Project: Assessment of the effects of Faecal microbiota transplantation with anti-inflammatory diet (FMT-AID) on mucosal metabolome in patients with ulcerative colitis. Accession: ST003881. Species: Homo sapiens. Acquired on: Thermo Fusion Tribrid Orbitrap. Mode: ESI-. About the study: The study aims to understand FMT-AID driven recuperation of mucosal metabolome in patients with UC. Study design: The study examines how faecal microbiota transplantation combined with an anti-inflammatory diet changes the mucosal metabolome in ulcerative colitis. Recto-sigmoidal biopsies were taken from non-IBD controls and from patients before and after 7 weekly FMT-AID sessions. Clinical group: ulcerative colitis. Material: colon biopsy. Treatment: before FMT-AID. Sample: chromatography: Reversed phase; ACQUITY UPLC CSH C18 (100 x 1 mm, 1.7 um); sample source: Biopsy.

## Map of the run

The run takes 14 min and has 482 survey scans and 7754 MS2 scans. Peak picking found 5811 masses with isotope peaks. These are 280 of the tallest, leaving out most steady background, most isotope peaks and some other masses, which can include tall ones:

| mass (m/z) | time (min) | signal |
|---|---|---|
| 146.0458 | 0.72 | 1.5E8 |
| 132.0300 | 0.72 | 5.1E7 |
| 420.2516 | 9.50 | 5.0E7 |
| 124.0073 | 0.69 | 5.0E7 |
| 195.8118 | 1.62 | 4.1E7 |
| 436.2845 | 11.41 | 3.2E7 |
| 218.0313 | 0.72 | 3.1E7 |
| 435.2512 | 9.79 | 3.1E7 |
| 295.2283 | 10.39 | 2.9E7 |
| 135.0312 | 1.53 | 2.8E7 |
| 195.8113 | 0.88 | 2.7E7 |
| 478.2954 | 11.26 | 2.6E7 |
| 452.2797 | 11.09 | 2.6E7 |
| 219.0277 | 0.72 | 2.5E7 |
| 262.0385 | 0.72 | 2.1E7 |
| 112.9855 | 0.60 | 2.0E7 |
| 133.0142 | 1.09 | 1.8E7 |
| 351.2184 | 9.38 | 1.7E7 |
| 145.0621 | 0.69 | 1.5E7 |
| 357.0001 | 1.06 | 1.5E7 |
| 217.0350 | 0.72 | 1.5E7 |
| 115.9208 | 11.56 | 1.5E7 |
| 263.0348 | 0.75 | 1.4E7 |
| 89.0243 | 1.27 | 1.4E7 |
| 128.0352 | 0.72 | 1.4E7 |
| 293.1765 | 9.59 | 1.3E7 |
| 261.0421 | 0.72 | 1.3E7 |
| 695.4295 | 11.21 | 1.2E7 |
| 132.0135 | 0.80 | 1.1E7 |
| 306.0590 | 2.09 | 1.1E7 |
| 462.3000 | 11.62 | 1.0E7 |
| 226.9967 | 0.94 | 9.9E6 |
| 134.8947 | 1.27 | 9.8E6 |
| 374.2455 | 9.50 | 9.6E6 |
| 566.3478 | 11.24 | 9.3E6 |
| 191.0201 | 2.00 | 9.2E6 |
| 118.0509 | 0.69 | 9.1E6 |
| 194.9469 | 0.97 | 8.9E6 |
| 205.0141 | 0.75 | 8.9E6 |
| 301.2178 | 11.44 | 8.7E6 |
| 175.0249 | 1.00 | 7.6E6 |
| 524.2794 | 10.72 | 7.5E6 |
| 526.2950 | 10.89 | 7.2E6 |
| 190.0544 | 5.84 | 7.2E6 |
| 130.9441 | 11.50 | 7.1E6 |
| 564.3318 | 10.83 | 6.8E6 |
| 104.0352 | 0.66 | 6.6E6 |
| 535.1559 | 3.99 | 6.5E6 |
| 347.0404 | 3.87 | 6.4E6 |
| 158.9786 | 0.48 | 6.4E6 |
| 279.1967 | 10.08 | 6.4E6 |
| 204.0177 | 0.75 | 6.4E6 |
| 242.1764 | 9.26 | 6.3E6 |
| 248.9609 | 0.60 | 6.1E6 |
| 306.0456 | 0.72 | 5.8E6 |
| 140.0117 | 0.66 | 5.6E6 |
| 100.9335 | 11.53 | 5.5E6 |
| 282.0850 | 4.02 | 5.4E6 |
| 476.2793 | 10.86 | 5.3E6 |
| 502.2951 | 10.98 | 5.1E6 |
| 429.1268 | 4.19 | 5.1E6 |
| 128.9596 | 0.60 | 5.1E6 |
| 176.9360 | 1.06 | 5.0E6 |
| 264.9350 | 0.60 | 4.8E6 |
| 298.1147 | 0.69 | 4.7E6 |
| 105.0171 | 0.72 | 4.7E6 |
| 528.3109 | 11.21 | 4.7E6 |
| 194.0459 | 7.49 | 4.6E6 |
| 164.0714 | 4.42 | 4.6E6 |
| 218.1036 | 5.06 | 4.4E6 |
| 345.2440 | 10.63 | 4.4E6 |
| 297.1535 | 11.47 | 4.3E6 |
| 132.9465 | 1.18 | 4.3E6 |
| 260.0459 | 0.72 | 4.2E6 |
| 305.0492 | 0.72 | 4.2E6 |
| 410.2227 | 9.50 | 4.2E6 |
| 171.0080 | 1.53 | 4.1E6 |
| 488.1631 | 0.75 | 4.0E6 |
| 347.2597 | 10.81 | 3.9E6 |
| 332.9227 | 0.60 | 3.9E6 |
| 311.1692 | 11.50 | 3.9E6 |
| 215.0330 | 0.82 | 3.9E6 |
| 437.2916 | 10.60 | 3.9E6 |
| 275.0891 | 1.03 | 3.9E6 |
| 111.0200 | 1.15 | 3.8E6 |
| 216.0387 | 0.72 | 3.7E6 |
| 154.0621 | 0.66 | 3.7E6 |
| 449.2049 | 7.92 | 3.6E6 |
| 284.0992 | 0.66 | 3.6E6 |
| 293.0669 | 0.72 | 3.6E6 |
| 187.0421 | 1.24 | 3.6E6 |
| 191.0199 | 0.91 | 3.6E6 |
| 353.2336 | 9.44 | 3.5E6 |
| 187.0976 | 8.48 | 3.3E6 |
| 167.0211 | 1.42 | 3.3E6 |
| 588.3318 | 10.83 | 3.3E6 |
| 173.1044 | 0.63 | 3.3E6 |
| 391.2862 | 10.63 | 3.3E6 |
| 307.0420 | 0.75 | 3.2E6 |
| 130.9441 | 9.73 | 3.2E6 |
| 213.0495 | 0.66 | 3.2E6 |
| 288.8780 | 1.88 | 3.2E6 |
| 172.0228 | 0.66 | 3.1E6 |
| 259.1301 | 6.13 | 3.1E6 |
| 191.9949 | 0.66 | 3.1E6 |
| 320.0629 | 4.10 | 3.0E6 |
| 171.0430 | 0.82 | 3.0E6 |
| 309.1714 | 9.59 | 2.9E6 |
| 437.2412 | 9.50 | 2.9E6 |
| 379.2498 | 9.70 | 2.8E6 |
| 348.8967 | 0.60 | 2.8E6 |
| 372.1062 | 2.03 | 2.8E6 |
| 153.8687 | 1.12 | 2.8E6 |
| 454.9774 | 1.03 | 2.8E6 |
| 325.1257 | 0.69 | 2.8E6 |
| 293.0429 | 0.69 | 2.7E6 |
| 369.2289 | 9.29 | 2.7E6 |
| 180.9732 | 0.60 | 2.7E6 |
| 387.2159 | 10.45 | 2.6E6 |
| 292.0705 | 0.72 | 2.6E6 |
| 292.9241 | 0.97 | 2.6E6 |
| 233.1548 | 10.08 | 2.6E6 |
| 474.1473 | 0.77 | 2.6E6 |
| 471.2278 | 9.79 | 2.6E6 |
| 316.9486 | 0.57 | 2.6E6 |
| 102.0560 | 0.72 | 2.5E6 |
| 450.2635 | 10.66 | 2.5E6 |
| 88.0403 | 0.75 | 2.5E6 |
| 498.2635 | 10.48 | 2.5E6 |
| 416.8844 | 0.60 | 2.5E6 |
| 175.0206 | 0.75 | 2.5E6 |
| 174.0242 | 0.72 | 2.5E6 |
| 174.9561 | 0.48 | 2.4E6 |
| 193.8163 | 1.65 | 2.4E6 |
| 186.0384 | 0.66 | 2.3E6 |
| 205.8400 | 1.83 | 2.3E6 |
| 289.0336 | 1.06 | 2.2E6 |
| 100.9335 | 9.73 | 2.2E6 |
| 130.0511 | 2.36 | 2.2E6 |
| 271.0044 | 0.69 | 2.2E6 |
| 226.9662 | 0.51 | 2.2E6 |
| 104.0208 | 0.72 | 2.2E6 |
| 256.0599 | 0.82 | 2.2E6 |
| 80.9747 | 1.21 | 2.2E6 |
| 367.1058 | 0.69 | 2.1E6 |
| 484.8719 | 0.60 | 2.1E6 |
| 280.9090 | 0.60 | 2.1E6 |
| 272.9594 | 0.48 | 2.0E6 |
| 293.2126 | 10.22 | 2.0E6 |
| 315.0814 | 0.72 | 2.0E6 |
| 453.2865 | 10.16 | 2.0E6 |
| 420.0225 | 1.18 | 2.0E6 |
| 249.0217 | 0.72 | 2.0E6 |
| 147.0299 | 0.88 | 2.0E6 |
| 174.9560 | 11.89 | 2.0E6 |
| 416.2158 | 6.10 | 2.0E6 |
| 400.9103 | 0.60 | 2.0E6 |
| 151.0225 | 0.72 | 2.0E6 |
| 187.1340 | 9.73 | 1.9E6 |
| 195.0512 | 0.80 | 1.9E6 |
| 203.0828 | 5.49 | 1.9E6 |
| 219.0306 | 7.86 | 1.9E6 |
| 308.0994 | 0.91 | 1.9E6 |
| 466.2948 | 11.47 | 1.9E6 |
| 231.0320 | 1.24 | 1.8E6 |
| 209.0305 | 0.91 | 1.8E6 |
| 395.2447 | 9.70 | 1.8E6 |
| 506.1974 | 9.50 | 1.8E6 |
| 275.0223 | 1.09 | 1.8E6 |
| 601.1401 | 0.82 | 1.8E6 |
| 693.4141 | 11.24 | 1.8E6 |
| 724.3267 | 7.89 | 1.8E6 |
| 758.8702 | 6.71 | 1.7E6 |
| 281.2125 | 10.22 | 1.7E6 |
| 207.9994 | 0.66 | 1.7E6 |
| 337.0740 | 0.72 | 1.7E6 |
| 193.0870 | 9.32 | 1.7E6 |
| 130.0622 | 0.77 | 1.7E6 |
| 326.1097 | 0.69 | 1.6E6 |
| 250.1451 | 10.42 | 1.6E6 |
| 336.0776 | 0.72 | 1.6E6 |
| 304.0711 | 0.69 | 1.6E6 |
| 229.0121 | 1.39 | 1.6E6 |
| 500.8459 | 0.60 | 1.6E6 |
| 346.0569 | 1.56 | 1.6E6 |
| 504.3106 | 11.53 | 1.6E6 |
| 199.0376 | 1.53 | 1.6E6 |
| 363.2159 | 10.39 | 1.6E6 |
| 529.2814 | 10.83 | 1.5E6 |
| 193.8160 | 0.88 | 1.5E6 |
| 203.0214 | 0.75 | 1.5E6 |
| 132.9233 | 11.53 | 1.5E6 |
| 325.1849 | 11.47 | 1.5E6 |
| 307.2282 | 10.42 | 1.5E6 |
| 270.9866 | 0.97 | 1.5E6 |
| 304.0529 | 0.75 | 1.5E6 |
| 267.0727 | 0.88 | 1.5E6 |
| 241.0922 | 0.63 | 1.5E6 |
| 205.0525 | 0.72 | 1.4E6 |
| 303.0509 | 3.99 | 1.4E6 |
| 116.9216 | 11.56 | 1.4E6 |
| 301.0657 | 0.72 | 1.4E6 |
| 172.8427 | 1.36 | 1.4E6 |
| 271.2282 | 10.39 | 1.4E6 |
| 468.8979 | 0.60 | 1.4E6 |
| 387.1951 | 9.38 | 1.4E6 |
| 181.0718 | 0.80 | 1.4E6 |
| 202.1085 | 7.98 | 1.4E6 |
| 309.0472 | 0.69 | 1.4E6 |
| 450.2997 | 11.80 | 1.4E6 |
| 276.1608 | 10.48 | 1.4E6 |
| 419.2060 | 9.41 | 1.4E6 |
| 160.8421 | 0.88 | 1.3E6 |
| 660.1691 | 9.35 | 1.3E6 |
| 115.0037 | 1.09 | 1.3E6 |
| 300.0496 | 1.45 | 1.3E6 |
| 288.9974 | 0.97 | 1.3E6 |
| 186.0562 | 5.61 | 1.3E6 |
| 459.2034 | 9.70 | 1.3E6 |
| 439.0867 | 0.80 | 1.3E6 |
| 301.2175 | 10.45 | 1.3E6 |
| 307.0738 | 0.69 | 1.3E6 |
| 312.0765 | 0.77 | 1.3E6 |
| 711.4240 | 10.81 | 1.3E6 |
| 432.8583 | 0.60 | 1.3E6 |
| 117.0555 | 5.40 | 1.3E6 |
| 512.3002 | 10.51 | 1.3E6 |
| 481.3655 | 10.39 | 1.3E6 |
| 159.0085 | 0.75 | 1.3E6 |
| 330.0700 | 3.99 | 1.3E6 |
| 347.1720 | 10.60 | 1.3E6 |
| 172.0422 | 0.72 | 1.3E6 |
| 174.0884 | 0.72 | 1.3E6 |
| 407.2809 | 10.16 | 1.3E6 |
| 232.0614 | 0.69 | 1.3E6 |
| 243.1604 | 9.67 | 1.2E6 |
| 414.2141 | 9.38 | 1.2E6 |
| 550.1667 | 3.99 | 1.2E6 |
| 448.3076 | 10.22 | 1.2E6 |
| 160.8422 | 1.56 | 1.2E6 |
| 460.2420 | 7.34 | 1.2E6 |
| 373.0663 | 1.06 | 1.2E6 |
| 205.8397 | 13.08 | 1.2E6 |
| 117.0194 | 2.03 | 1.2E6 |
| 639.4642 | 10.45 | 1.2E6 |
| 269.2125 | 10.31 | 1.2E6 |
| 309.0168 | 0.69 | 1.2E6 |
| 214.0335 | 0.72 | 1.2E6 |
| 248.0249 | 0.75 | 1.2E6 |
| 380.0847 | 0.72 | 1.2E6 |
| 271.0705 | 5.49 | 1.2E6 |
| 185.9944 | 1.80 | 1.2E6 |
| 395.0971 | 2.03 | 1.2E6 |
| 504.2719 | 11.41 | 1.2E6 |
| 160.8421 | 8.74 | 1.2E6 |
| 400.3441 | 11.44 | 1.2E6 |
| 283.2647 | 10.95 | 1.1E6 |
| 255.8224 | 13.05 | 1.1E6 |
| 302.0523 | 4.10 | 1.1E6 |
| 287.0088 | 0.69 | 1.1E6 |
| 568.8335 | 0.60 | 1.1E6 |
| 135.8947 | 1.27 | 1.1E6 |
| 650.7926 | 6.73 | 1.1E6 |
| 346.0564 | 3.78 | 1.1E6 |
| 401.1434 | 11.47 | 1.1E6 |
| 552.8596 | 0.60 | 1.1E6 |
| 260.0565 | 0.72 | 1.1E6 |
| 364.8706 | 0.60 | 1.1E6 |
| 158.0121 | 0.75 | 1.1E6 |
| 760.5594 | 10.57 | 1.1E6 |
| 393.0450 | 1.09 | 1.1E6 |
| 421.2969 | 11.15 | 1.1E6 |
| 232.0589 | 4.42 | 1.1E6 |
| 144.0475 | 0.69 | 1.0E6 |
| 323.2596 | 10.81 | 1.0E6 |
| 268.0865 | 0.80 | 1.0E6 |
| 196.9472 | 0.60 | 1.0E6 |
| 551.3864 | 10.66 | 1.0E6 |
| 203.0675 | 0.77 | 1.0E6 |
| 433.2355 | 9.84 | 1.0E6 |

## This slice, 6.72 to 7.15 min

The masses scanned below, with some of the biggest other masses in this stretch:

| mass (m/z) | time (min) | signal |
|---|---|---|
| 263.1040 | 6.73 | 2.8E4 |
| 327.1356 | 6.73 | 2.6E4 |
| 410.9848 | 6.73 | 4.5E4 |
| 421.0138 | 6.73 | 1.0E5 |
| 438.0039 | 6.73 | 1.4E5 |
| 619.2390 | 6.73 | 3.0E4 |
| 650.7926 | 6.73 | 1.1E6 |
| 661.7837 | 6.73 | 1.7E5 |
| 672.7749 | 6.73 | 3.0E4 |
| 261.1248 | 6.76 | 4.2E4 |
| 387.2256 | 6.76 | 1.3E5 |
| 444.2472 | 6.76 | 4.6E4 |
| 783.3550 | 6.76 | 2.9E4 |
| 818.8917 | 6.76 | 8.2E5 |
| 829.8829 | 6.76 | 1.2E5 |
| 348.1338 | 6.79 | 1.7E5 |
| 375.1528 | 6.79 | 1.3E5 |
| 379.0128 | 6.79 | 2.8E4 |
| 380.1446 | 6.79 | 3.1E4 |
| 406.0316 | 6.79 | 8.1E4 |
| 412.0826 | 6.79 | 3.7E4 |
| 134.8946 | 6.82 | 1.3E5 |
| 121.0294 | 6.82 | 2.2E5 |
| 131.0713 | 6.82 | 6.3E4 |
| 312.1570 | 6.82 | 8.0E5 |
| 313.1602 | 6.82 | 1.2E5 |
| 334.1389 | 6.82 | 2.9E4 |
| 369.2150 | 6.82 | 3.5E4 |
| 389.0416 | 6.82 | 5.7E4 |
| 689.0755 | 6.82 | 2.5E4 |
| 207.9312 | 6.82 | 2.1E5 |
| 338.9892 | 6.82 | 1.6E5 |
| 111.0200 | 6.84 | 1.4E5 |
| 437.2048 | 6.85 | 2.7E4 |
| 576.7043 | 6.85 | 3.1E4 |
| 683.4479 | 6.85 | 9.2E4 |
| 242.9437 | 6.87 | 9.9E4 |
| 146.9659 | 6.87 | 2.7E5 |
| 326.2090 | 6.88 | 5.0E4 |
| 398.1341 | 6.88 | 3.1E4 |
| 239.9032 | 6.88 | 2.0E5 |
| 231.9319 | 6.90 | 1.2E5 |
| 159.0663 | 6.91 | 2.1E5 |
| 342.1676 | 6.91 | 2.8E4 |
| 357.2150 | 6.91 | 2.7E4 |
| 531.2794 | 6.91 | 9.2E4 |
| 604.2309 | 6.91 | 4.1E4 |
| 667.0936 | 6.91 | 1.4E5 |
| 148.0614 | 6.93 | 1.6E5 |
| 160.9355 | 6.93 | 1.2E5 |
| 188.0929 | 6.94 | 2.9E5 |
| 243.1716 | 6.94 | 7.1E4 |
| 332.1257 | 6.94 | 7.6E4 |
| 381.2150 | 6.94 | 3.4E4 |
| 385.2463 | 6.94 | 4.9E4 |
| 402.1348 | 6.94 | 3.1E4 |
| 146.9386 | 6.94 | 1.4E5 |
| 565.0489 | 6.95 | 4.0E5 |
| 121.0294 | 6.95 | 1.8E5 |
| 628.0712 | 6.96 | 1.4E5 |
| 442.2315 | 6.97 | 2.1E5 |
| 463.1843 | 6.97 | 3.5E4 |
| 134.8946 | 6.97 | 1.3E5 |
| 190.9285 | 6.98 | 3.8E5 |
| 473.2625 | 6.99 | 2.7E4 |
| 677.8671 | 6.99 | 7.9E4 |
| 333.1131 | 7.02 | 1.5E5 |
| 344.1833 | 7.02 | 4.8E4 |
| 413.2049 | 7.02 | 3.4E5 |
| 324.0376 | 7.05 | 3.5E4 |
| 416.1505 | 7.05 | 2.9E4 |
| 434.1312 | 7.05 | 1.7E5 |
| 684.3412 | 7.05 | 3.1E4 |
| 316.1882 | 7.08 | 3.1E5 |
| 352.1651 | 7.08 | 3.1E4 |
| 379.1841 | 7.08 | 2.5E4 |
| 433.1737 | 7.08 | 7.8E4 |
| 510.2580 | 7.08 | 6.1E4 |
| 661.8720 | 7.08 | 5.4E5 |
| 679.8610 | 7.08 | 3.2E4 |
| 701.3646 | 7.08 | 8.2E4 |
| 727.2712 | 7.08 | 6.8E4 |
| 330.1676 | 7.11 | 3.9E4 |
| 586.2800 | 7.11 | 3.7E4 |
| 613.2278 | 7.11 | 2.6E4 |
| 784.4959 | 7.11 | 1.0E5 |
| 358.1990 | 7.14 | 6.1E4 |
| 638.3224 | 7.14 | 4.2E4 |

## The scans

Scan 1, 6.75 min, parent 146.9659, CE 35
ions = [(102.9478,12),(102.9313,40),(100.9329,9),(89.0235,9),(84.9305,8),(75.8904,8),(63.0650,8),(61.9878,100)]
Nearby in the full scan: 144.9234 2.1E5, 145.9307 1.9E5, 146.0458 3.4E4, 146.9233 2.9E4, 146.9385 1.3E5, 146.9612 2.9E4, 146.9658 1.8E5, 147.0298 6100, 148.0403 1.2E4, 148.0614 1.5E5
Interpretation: Reads as inorganic or metal-containing ion. This scan alone may not settle the call. Estimated probability 0.78. The spectrum may be mixed.

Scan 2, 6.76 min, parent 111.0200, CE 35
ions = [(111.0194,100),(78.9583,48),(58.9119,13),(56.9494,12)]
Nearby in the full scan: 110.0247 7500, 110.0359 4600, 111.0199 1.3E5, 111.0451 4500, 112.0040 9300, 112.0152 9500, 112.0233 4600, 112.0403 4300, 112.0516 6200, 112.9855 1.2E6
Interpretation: Ion formula probably C4H3N2O2-.

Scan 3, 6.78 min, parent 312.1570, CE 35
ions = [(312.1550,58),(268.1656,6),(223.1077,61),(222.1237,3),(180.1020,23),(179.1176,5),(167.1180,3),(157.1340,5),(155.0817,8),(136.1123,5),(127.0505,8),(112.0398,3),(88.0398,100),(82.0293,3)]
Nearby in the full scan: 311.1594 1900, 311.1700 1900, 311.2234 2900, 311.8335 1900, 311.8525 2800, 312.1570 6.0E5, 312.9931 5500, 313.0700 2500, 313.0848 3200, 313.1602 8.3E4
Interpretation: Composition C14H22N3O5-; not identified further. Estimated probability 0.99.
Assigned peaks: m/z 88.0398 C3H6NO2-; m/z 127.0505 C5H7N2O2-; m/z 136.1123 C9H14N-; m/z 155.0817 C7H11N2O2-; m/z 157.1340 C8H17N2O-; m/z 179.1176 C10H15N2O-; m/z 180.1020 C10H14NO2-; m/z 223.1077 C11H15N2O3- (C3H7NO2 lost); m/z 268.1656 C13H22N3O3- (CO2 lost); m/z 312.1550 C14H22N3O5- (precursor)

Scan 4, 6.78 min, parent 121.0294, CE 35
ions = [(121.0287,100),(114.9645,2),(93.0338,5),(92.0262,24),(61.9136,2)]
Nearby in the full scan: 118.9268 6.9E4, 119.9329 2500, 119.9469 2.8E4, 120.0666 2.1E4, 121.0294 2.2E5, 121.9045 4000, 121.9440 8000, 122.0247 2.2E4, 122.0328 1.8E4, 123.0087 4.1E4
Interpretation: [M-H]- of C7H6O2; a weak lead is 4-hydroxybenzaldehyde, O=Cc1ccc(O)cc1 or something close to it. Estimated probability 0.52. Likely class: Organooxygen compounds.
Structure candidates for C7H6O2 [M-H]-, most likely first: 41% 4-hydroxybenzaldehyde, O=Cc1ccc(O)cc1; 16% 3-Hydroxybenzaldehyde, O=Cc1cccc(O)c1; 14% 2-Hydroxybenzaldehyde, O=Cc1ccccc1O; 29% other
Assigned peaks: m/z 92.0262 C6H4O-•; m/z 93.0338 C6H5O- (CO lost); m/z 121.0287 C7H5O2- (precursor)

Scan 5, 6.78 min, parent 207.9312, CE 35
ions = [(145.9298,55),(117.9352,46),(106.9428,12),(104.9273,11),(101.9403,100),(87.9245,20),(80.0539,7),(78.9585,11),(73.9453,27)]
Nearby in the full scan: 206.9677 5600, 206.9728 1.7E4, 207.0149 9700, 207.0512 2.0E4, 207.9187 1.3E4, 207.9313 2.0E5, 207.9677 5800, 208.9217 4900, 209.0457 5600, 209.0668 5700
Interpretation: Reads as inorganic or metal-containing ion. Estimated probability 0.80.

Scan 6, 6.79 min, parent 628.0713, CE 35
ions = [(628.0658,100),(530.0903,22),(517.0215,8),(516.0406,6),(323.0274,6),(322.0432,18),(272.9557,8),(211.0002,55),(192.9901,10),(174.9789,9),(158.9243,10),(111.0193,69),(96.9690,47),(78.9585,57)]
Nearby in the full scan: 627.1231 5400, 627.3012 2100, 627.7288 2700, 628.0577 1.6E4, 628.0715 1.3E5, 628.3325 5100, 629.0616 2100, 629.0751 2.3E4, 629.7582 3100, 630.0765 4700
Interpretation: Likely formula C18H25N5O16P2 ([M-H]-, ion C18H24N5O16P2-). Estimated probability 0.98. Likely class: Pyrimidine nucleotides.
Structure candidates for C18H25N5O16P2 [M-H]-, most likely first: 27% Nc1ccn(C2OC(COP(=O)(O)O)C(OP(=O)(O)OCC3OC(n4ccc(=O)[nH]c4=O)C(O)C3O)C2O)c(=O)n1; 19% Nc1ccn(C2OC(COP(=O)(O)OC3C(COP(=O)(O)O)OC(n4ccc(=O)[nH]c4=O)C3O)C(O)C2O)c(=O)n1; 54% other
Assigned peaks: m/z 78.9585 O3P-; m/z 96.9690 H2O4P-; m/z 111.0193 C4H3N2O2-; m/z 174.9789 C5H4O5P-; m/z 211.0002 C5H8O7P-; m/z 516.0406 C14H20N3O14P2-; m/z 530.0903 C18H21N5O12P- (H3PO4 lost); m/z 628.0658 C18H24N5O16P2- (precursor)

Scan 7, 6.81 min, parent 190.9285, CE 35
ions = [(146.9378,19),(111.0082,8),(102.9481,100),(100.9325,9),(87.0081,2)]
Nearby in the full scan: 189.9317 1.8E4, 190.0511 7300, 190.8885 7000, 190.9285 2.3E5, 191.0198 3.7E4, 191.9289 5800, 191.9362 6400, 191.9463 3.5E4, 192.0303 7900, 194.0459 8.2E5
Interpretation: Reads as inorganic or metal-containing ion. Estimated probability 0.80.

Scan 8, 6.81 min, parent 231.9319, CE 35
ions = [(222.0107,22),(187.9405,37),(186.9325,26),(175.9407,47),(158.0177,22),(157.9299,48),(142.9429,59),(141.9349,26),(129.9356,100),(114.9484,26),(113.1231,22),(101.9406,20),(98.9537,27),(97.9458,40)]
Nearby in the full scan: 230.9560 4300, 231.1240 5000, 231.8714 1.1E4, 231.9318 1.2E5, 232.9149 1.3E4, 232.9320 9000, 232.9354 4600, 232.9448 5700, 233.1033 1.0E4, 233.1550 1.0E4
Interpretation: Reads as inorganic or metal-containing ion. Estimated probability 0.80.

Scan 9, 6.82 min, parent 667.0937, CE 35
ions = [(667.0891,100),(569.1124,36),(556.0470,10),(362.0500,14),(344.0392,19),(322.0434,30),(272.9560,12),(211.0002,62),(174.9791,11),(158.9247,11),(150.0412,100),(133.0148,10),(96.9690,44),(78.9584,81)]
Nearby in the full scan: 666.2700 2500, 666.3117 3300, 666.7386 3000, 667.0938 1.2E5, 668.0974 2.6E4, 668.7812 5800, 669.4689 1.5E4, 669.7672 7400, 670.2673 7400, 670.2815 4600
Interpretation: [M-H]- of C19H26N8O15P2; a weak lead is Nc1ccn(C2OC(COP(=O)(O)O)C(OP(=O)(O)OCC3OC(n4cnc5c(=O)[nH]c(N)nc54)C(O)C3O)C2O)c(=O)n1 or something close to it. Estimated probability 0.53. Likely class: Pyrimidine nucleotides.
Structure candidates for C19H26N8O15P2 [M-H]-, most likely first: 22% Nc1ccn(C2OC(COP(=O)(O)O)C(OP(=O)(O)OCC3OC(n4cnc5c(=O)[nH]c(N)nc54)C(O)C3O)C2O)c(=O)n1; 9% Nc1ccn(C2OC(COP(=O)(O)OC3C(COP(=O)(O)O)OC(n4cnc5c(O)nc(N)nc54)C3O)C(O)C2O)c(=O)n1; 7% Nc1ccn(C2OC(CO)C(OP(=O)(O)OCC3OC(n4cnc5c(=O)[nH]c(N)nc54)C(O)C3OP(=O)(O)O)C2O)c(=O)n1; 3% Nc1ccn(C2OC(COP(=O)(O)OC3C(CO)OC(n4cnc5c(=O)[nH]c(N)nc54)C3O)C(OP(=O)(O)O)C2O)c(=O)n1 (in silico); 59% other
Assigned peaks: m/z 78.9584 O3P-; m/z 96.9690 H2O4P-; m/z 150.0412 C5H4N5O-; m/z 174.9791 C5H4O5P-; m/z 211.0002 C5H8O7P-; m/z 569.1124 C19H22N8O11P- (H3PO4 lost); m/z 667.0891 C19H25N8O15P2- (precursor)

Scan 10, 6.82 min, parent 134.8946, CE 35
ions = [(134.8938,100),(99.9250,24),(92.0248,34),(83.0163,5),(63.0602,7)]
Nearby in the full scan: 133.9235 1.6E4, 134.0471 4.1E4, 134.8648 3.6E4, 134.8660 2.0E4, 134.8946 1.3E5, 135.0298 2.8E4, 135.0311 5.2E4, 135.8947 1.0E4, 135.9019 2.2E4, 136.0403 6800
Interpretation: Reads as inorganic or metal-containing ion. This scan alone may not settle the call. Estimated probability 0.78. The spectrum may be mixed.

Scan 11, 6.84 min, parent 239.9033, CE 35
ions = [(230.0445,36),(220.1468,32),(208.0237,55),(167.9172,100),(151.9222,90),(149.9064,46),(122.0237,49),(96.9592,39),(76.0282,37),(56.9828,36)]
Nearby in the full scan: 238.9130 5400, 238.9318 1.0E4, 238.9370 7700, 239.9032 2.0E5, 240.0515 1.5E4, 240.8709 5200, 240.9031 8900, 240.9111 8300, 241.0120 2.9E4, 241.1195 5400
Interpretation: Reads as inorganic or metal-containing ion. This scan alone may not settle the call. Estimated probability 0.78.

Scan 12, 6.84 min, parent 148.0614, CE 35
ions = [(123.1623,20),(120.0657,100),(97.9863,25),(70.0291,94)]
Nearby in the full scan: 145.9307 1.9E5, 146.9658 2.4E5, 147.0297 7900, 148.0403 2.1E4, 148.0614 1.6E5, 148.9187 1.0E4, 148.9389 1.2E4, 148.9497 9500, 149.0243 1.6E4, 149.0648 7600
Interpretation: Ion formula probably C5H10NO4-. Estimated probability 0.76.
Assigned peaks: m/z 70.0291 C3H4NO- (C2H6O3 lost); m/z 120.0657 C4H10NO3- (CO lost)

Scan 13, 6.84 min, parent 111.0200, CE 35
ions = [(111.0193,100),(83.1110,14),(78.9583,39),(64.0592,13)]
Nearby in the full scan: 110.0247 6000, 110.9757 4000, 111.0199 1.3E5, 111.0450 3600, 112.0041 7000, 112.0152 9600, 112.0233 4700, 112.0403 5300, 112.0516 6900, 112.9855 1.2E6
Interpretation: Ion formula probably C4H3N2O2-.

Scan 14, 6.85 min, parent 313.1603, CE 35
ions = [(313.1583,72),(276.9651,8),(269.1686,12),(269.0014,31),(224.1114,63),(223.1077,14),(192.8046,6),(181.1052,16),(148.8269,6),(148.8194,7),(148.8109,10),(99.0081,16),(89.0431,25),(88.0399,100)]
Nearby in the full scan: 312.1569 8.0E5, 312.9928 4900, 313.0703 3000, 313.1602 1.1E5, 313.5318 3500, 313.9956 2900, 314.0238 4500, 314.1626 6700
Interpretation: Composition C14H22N3O5-; not identified further. What was isolated is the M+1 isotope of that ion. Estimated probability 0.95.

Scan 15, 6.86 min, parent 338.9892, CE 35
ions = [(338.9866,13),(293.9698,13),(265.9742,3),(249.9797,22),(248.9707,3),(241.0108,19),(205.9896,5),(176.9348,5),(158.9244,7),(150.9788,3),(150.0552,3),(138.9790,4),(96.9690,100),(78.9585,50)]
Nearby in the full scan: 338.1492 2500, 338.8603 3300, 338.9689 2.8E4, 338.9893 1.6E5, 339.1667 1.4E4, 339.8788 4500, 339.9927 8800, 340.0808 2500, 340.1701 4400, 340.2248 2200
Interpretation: [M-H]- of C6H14O12P2; a weak lead is Fosfructose, O=P(O)(O)OCC1OC(O)(COP(=O)(O)O)C(O)C1O or something close to it. This scan alone may not settle the call. Estimated probability 0.65.
Assigned peaks: m/z 78.9585 O3P-; m/z 96.9690 H2O4P-; m/z 241.0108 C6H10O8P- (H3PO4 lost); m/z 338.9866 C6H13O12P2- (precursor)

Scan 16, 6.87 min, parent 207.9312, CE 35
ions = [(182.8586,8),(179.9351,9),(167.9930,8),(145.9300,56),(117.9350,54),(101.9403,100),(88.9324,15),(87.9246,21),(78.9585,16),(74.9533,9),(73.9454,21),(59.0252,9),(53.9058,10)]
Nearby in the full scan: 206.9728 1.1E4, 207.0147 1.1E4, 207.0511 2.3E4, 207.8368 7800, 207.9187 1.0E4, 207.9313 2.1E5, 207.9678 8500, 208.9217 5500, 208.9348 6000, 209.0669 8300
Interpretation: Reads as inorganic or metal-containing ion. Estimated probability 0.80.

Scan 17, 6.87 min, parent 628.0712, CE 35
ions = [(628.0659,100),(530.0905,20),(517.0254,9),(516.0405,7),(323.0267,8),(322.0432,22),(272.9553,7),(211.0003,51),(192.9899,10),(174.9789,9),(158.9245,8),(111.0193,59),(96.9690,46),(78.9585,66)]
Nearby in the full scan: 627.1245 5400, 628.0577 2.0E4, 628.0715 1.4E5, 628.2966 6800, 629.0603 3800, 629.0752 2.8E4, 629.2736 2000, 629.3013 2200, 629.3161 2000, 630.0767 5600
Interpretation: Likely formula C18H25N5O16P2 ([M-H]-, ion C18H24N5O16P2-). Estimated probability 0.98. Likely class: Pyrimidine nucleotides.
Structure candidates for C18H25N5O16P2 [M-H]-, most likely first: 27% Nc1ccn(C2OC(COP(=O)(O)O)C(OP(=O)(O)OCC3OC(n4ccc(=O)[nH]c4=O)C(O)C3O)C2O)c(=O)n1; 19% Nc1ccn(C2OC(COP(=O)(O)OC3C(COP(=O)(O)O)OC(n4ccc(=O)[nH]c4=O)C3O)C(O)C2O)c(=O)n1; 54% other
Assigned peaks: m/z 78.9585 O3P-; m/z 96.9690 H2O4P-; m/z 111.0193 C4H3N2O2-; m/z 174.9789 C5H4O5P-; m/z 192.9899 C5H6O6P-; m/z 211.0003 C5H8O7P-; m/z 272.9553 C5H7O9P2-; m/z 323.0267 C9H12N2O9P-; m/z 516.0405 C14H20N3O14P2-; m/z 517.0254 C14H19N2O15P2-; m/z 530.0905 C18H21N5O12P- (H3PO4 lost); m/z 628.0659 C18H24N5O16P2- (precursor)

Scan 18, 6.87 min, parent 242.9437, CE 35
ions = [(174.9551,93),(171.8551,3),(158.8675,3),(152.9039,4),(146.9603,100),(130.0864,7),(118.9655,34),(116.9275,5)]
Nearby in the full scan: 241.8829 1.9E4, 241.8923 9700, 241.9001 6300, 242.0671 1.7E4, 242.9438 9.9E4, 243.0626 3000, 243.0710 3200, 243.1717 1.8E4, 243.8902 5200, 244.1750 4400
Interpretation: Reads as inorganic or metal-containing ion. This scan alone may not settle the call. Estimated probability 0.78.

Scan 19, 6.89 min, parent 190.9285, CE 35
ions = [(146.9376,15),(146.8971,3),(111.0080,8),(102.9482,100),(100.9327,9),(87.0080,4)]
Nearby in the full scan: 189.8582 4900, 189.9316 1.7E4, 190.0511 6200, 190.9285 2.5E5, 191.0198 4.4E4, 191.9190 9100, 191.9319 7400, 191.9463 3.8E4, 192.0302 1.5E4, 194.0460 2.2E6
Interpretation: Reads as inorganic or metal-containing ion. Estimated probability 0.80.

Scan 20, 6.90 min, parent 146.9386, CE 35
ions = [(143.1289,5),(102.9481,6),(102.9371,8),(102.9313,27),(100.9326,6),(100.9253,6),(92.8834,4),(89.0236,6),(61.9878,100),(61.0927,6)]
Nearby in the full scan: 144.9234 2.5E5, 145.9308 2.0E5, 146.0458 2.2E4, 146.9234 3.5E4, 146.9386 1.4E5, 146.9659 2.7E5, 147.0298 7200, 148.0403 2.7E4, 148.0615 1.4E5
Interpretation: Formula: undetermined. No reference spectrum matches. The spectrum may be mixed.

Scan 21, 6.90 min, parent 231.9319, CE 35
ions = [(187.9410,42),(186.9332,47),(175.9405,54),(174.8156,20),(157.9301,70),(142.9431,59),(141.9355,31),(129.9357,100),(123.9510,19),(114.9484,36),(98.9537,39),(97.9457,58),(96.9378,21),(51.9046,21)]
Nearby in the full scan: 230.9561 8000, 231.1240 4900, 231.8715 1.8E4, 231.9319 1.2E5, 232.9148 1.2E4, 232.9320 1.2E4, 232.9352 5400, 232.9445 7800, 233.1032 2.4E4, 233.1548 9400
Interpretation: Reads as inorganic or metal-containing ion. Estimated probability 0.80.

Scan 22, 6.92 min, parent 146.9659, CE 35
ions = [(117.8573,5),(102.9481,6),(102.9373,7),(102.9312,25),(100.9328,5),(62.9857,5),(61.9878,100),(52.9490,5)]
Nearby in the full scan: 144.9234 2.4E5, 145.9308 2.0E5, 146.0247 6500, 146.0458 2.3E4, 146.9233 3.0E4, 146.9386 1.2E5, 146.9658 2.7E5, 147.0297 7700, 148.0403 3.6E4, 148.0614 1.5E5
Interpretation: Reads as inorganic or metal-containing ion. This scan alone may not settle the call. Estimated probability 0.78.

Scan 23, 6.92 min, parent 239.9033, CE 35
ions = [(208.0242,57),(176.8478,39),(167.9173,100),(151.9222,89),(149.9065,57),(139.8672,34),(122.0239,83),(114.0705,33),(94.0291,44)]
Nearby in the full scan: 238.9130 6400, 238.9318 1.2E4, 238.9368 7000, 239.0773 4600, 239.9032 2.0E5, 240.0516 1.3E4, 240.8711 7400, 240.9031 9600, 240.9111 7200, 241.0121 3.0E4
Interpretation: Reads as inorganic or metal-containing ion. This scan alone may not settle the call. Estimated probability 0.78.

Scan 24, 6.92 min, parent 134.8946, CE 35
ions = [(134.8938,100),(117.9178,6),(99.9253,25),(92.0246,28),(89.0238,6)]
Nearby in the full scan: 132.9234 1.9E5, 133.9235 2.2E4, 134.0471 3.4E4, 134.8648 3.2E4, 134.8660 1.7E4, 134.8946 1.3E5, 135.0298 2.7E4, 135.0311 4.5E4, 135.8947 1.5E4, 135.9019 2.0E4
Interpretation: Reads as inorganic or metal-containing ion. This scan alone may not settle the call. Estimated probability 0.78.

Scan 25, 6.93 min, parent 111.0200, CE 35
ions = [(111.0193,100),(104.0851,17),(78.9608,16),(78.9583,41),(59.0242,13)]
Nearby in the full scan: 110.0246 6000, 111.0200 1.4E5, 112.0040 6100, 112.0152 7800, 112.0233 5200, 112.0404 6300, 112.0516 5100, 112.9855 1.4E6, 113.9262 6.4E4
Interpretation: Ion formula probably C4H3N2O2-.

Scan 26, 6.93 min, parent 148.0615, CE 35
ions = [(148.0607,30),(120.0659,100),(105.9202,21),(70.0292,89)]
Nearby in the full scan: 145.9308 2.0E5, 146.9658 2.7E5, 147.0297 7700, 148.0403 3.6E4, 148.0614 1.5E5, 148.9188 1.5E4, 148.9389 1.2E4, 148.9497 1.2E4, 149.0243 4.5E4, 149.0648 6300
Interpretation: Ion formula probably C5H10NO4-. Estimated probability 0.88.
Assigned peaks: m/z 70.0292 C3H4NO- (C2H6O3 lost); m/z 120.0659 C4H10NO3- (CO lost); m/z 148.0607 C5H10NO4- (precursor)

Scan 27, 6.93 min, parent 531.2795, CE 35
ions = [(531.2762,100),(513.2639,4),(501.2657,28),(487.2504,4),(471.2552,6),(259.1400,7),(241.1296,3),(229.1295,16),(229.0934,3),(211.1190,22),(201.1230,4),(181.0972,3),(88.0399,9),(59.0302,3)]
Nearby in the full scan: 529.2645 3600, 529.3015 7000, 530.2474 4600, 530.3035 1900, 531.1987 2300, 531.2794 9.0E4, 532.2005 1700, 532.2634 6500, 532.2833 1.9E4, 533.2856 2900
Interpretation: Composition C22H39N6O9-; not identified further. Estimated probability 0.99.
Assigned peaks: m/z 88.0399 C3H6NO2-; m/z 181.0972 C9H13N2O2-; m/z 201.1230 C9H17N2O3-; m/z 211.1190 C9H15N4O2-; m/z 229.0934 C8H13N4O4-; m/z 229.1295 C9H17N4O3-; m/z 241.1296 C10H17N4O3-; m/z 259.1400 C10H19N4O4-; m/z 471.2552 C20H35N6O7- (C2H4O2 lost); m/z 487.2504 C20H35N6O8- (C2H4O lost); m/z 501.2657 C21H37N6O8- (CH2O lost); m/z 513.2639 C22H37N6O8- (H2O lost); m/z 531.2762 C22H39N6O9- (precursor)

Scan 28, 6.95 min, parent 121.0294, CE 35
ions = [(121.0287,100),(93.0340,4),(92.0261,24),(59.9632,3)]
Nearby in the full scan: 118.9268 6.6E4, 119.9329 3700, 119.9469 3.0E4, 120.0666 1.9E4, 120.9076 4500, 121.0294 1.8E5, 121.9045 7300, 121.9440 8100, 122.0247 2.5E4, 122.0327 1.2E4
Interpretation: Likely formula C7H6O2 ([M-H]-, ion C7H5O2-). Estimated probability 0.81.
Structure candidates for C7H6O2 [M-H]-, most likely first: 38% 4-hydroxybenzaldehyde, O=Cc1ccc(O)cc1; 18% 2-Hydroxybenzaldehyde, O=Cc1ccccc1O; 9% 3-Hydroxybenzaldehyde, O=Cc1cccc(O)c1; 35% other
Assigned peaks: m/z 92.0261 C6H4O-•; m/z 93.0340 C6H5O- (CO lost); m/z 121.0287 C7H5O2- (precursor)

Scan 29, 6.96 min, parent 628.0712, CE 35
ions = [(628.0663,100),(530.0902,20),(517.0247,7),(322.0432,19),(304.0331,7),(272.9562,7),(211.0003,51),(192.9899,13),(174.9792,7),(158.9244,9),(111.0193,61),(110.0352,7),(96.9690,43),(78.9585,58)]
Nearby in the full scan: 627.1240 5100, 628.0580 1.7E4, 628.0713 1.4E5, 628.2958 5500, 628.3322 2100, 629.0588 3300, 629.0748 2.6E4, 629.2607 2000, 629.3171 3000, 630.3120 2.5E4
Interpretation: Likely formula C18H25N5O16P2 ([M-H]-, ion C18H24N5O16P2-). Estimated probability 0.98. Likely class: Pyrimidine nucleotides.
Structure candidates for C18H25N5O16P2 [M-H]-, most likely first: 27% Nc1ccn(C2OC(COP(=O)(O)O)C(OP(=O)(O)OCC3OC(n4ccc(=O)[nH]c4=O)C(O)C3O)C2O)c(=O)n1; 19% Nc1ccn(C2OC(COP(=O)(O)OC3C(COP(=O)(O)O)OC(n4ccc(=O)[nH]c4=O)C3O)C(O)C2O)c(=O)n1; 54% other
Assigned peaks: m/z 78.9585 O3P-; m/z 96.9690 H2O4P-; m/z 110.0352 C4H4N3O-; m/z 111.0193 C4H3N2O2-; m/z 174.9792 C5H4O5P-; m/z 192.9899 C5H6O6P-; m/z 211.0003 C5H8O7P-; m/z 517.0247 C14H19N2O15P2-; m/z 530.0902 C18H21N5O12P- (H3PO4 lost); m/z 628.0663 C18H24N5O16P2- (precursor)

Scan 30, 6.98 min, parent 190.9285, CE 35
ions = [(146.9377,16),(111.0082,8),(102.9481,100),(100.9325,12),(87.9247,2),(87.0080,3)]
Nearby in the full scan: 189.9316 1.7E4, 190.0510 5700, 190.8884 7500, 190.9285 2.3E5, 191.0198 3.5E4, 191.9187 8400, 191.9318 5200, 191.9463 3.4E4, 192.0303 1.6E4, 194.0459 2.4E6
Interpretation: Reads as inorganic or metal-containing ion. Estimated probability 0.80.

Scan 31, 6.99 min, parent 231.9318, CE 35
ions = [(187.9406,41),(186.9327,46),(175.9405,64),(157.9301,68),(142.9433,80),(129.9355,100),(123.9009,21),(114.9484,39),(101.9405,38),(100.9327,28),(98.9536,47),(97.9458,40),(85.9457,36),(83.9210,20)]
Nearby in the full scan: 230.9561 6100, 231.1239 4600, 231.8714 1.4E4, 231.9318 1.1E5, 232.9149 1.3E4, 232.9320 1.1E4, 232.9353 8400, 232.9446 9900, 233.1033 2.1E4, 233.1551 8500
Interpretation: Reads as inorganic or metal-containing ion. Estimated probability 0.80.

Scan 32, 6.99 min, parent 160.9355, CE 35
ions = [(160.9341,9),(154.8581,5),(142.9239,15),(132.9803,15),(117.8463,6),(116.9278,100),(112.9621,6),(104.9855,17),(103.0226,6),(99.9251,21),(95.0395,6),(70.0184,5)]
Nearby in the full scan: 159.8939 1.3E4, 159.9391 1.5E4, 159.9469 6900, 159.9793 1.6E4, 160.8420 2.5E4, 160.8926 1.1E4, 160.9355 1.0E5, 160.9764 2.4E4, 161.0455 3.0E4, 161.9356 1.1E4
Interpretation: Reads as inorganic or metal-containing ion. Estimated probability 0.80.

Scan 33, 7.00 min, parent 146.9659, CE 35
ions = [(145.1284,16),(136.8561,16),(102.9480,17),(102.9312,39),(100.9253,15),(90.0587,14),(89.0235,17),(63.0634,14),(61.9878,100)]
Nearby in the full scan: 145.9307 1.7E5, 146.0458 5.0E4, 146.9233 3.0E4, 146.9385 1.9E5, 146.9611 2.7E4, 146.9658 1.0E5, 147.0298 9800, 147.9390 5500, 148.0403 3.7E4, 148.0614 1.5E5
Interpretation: Reads as inorganic or metal-containing ion. This scan alone may not settle the call. Estimated probability 0.78. The spectrum may be mixed.

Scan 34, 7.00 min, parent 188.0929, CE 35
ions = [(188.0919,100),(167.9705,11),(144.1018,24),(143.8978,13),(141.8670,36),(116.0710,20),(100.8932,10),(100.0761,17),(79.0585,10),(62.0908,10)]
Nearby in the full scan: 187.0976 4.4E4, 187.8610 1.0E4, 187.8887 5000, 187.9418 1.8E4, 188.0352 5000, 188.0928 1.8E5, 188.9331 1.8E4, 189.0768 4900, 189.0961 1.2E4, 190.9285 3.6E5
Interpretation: Composition C8H14NO4-; not identified further. This scan alone may not settle the call.

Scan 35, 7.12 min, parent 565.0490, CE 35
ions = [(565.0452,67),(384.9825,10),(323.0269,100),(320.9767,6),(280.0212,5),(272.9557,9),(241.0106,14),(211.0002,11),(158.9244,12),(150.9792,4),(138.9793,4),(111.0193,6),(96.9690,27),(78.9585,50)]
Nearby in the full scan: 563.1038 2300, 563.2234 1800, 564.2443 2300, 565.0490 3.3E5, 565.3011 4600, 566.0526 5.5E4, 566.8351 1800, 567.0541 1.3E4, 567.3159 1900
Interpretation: C15H24N2O17P2, seen as [M-H]-. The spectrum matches Uridine diphosphate glucose, O=c1nc(O)ccn1C1OC(COP(=O)(O)OP(=O)(O)OC2OC(CO)C(O)C(O)C2O)C(O)C1O (MSI level 2). A positional isomer or stereoisomer could give the same spectrum. Belongs to Nucleosides, nucleotides, and analogues / Pyrimidine nucleotides.
Assigned peaks: m/z 78.9585 O3P-; m/z 96.9690 H2O4P-; m/z 111.0193 C4H3N2O2-; m/z 138.9793 C2H4O5P-; m/z 150.9792 C3H4O5P-; m/z 211.0002 C5H8O7P-; m/z 241.0106 C6H10O8P-; m/z 280.0212 C8H11NO8P-; m/z 320.9767 C6H11O11P2-; m/z 323.0269 C9H12N2O9P-; m/z 384.9825 C9H11N2O11P2-; m/z 565.0452 C15H23N2O17P2- (precursor)

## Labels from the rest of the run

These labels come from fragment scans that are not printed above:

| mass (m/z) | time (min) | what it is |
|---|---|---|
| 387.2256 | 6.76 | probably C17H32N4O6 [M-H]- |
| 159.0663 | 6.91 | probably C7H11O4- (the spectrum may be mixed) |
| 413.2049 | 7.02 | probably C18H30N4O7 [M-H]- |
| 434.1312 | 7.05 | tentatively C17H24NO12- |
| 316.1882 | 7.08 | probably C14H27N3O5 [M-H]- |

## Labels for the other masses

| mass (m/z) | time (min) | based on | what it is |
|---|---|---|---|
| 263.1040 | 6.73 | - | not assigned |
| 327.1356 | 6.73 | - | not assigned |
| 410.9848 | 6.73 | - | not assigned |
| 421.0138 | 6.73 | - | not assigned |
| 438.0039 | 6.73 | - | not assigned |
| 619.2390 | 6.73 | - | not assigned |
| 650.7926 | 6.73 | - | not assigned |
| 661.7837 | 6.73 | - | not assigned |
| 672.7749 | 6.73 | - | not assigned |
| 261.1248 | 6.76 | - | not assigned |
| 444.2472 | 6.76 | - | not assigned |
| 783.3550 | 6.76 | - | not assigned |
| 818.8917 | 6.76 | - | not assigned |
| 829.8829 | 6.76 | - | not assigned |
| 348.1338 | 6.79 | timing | probably [M+Cl]- of the molecule that gives 312.1570 (C14H23N3O5) |
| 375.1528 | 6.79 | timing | probably [M+NO3]- of the molecule that gives 312.1570 (C14H23N3O5) |
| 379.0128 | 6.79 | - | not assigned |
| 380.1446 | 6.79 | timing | probably [M-H+HCOONa]- of the molecule that gives 312.1570 (C14H23N3O5) |
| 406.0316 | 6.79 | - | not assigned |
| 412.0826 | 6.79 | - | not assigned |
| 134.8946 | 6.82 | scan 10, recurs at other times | probably an inorganic or metal-containing ion (perhaps background, or a peak's tail) |
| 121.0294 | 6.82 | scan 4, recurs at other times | tentatively 4-hydroxybenzaldehyde or an isomer, C7H6O2 [M-H]- (perhaps background, or a peak's tail) |
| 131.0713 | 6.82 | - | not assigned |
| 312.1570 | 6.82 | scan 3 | C14H22N3O5-, which with 348.1338, 375.1528, 334.1389 and 380.1446 fits [M-H]- of C14H23N3O5 |
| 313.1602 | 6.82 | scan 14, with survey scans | probably an isotope peak of 312.1570 |
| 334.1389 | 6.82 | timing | probably [M+Na-2H]- of the molecule that gives 312.1570 (C14H23N3O5) |
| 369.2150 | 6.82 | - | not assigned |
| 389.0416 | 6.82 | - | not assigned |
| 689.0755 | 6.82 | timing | probably [M+Na-2H]- of the molecule that gives 667.0936 (C19H26N8O15P2) |
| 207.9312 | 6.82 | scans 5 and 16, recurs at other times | probably an inorganic or metal-containing ion (perhaps background, or a peak's tail) |
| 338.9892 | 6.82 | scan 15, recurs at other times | tentatively Fosfructose or an isomer, C6H14O12P2 [M-H]- (perhaps background, or a peak's tail) |
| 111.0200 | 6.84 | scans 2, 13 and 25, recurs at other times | tentatively C4H3N2O2- (perhaps background, or a peak's tail) |
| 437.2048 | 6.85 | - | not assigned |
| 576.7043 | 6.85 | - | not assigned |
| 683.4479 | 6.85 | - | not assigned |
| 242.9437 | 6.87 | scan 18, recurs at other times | probably an inorganic or metal-containing ion (perhaps background, or a peak's tail) |
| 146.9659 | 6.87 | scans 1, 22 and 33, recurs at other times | probably an inorganic or metal-containing ion (perhaps background, or a peak's tail) |
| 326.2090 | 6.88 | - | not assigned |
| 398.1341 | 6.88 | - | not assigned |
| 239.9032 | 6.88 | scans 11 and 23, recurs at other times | probably an inorganic or metal-containing ion (perhaps background, or a peak's tail) |
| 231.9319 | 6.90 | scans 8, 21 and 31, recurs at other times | probably an inorganic or metal-containing ion (perhaps background, or a peak's tail) |
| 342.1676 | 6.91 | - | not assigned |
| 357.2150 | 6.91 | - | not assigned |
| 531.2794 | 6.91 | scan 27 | C22H39N6O9- |
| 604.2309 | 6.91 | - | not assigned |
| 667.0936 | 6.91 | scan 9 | tentatively Nc1ccn(C2OC(COP(=O)(O)O)C(OP(=O)(O)OCC3OC(n4cnc5c(=O)[nH]c(N)nc54)C(O)C3O)C2O)c(=O)n1 or an isomer, C19H26N8O15P2 [M-H]- |
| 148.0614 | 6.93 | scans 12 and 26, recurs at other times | tentatively C5H10NO4- (perhaps background, or a peak's tail) |
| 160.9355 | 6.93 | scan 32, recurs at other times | probably an inorganic or metal-containing ion (perhaps background, or a peak's tail) |
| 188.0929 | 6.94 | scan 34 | probably C8H14NO4- |
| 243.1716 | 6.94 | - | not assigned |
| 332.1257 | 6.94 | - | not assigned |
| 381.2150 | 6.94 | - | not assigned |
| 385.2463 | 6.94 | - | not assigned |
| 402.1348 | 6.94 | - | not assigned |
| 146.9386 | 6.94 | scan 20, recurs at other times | not assigned (perhaps background, or a peak's tail) |
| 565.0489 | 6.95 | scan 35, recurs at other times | putatively Uridine diphosphate glucose or an isomer, C15H24N2O17P2 [M-H]- (perhaps background, or a peak's tail) |
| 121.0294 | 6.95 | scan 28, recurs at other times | probably C7H6O2 [M-H]- (perhaps background, or a peak's tail) |
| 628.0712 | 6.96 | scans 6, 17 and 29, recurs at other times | probably C18H25N5O16P2 [M-H]- (perhaps background, or a peak's tail) |
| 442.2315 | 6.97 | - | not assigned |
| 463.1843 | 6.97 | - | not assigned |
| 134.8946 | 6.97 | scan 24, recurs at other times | probably an inorganic or metal-containing ion (perhaps background, or a peak's tail) |
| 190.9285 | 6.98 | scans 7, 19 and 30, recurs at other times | probably an inorganic or metal-containing ion (perhaps background, or a peak's tail) |
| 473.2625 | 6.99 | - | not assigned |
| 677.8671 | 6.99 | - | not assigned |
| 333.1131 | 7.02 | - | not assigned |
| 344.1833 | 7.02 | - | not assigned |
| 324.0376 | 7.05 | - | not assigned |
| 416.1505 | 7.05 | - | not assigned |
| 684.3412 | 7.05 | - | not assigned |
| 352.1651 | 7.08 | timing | probably [M+Cl]- of the molecule that gives 316.1882 (C14H27N3O5) |
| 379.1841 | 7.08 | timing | probably [M+NO3]- of the molecule that gives 316.1882 (C14H27N3O5) |
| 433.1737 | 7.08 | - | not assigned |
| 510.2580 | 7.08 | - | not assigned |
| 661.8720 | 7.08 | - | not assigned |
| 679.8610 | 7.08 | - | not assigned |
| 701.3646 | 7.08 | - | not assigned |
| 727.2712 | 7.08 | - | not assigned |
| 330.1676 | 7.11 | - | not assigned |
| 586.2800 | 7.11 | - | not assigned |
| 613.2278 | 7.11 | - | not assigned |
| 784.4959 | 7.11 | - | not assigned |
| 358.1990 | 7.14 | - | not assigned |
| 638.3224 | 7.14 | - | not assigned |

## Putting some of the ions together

- At 6.82 min, 5 masses probably come from one molecule, C14H23N3O5: 312.1570 [M-H]-, 348.1338 [M+Cl]-, 375.1528 [M+NO3]-, 334.1389 [M+Na-2H]- and 380.1446 [M-H+HCOONa]-.
- At 6.91 min, 2 masses probably come from one molecule, tentatively Nc1ccn(C2OC(COP(=O)(O)O)C(OP(=O)(O)OCC3OC(n4cnc5c(=O)[nH]c(N)nc54)C(O)C3O)C2O)c(=O)n1 or an isomer (C19H26N8O15P2): 667.0936 [M-H]- and 689.0755 [M+Na-2H]-.
- At 7.08 min, 3 masses probably come from one molecule, C14H27N3O5: 316.1882 [M-H]-, 352.1651 [M+Cl]- and 379.1841 [M+NO3]-.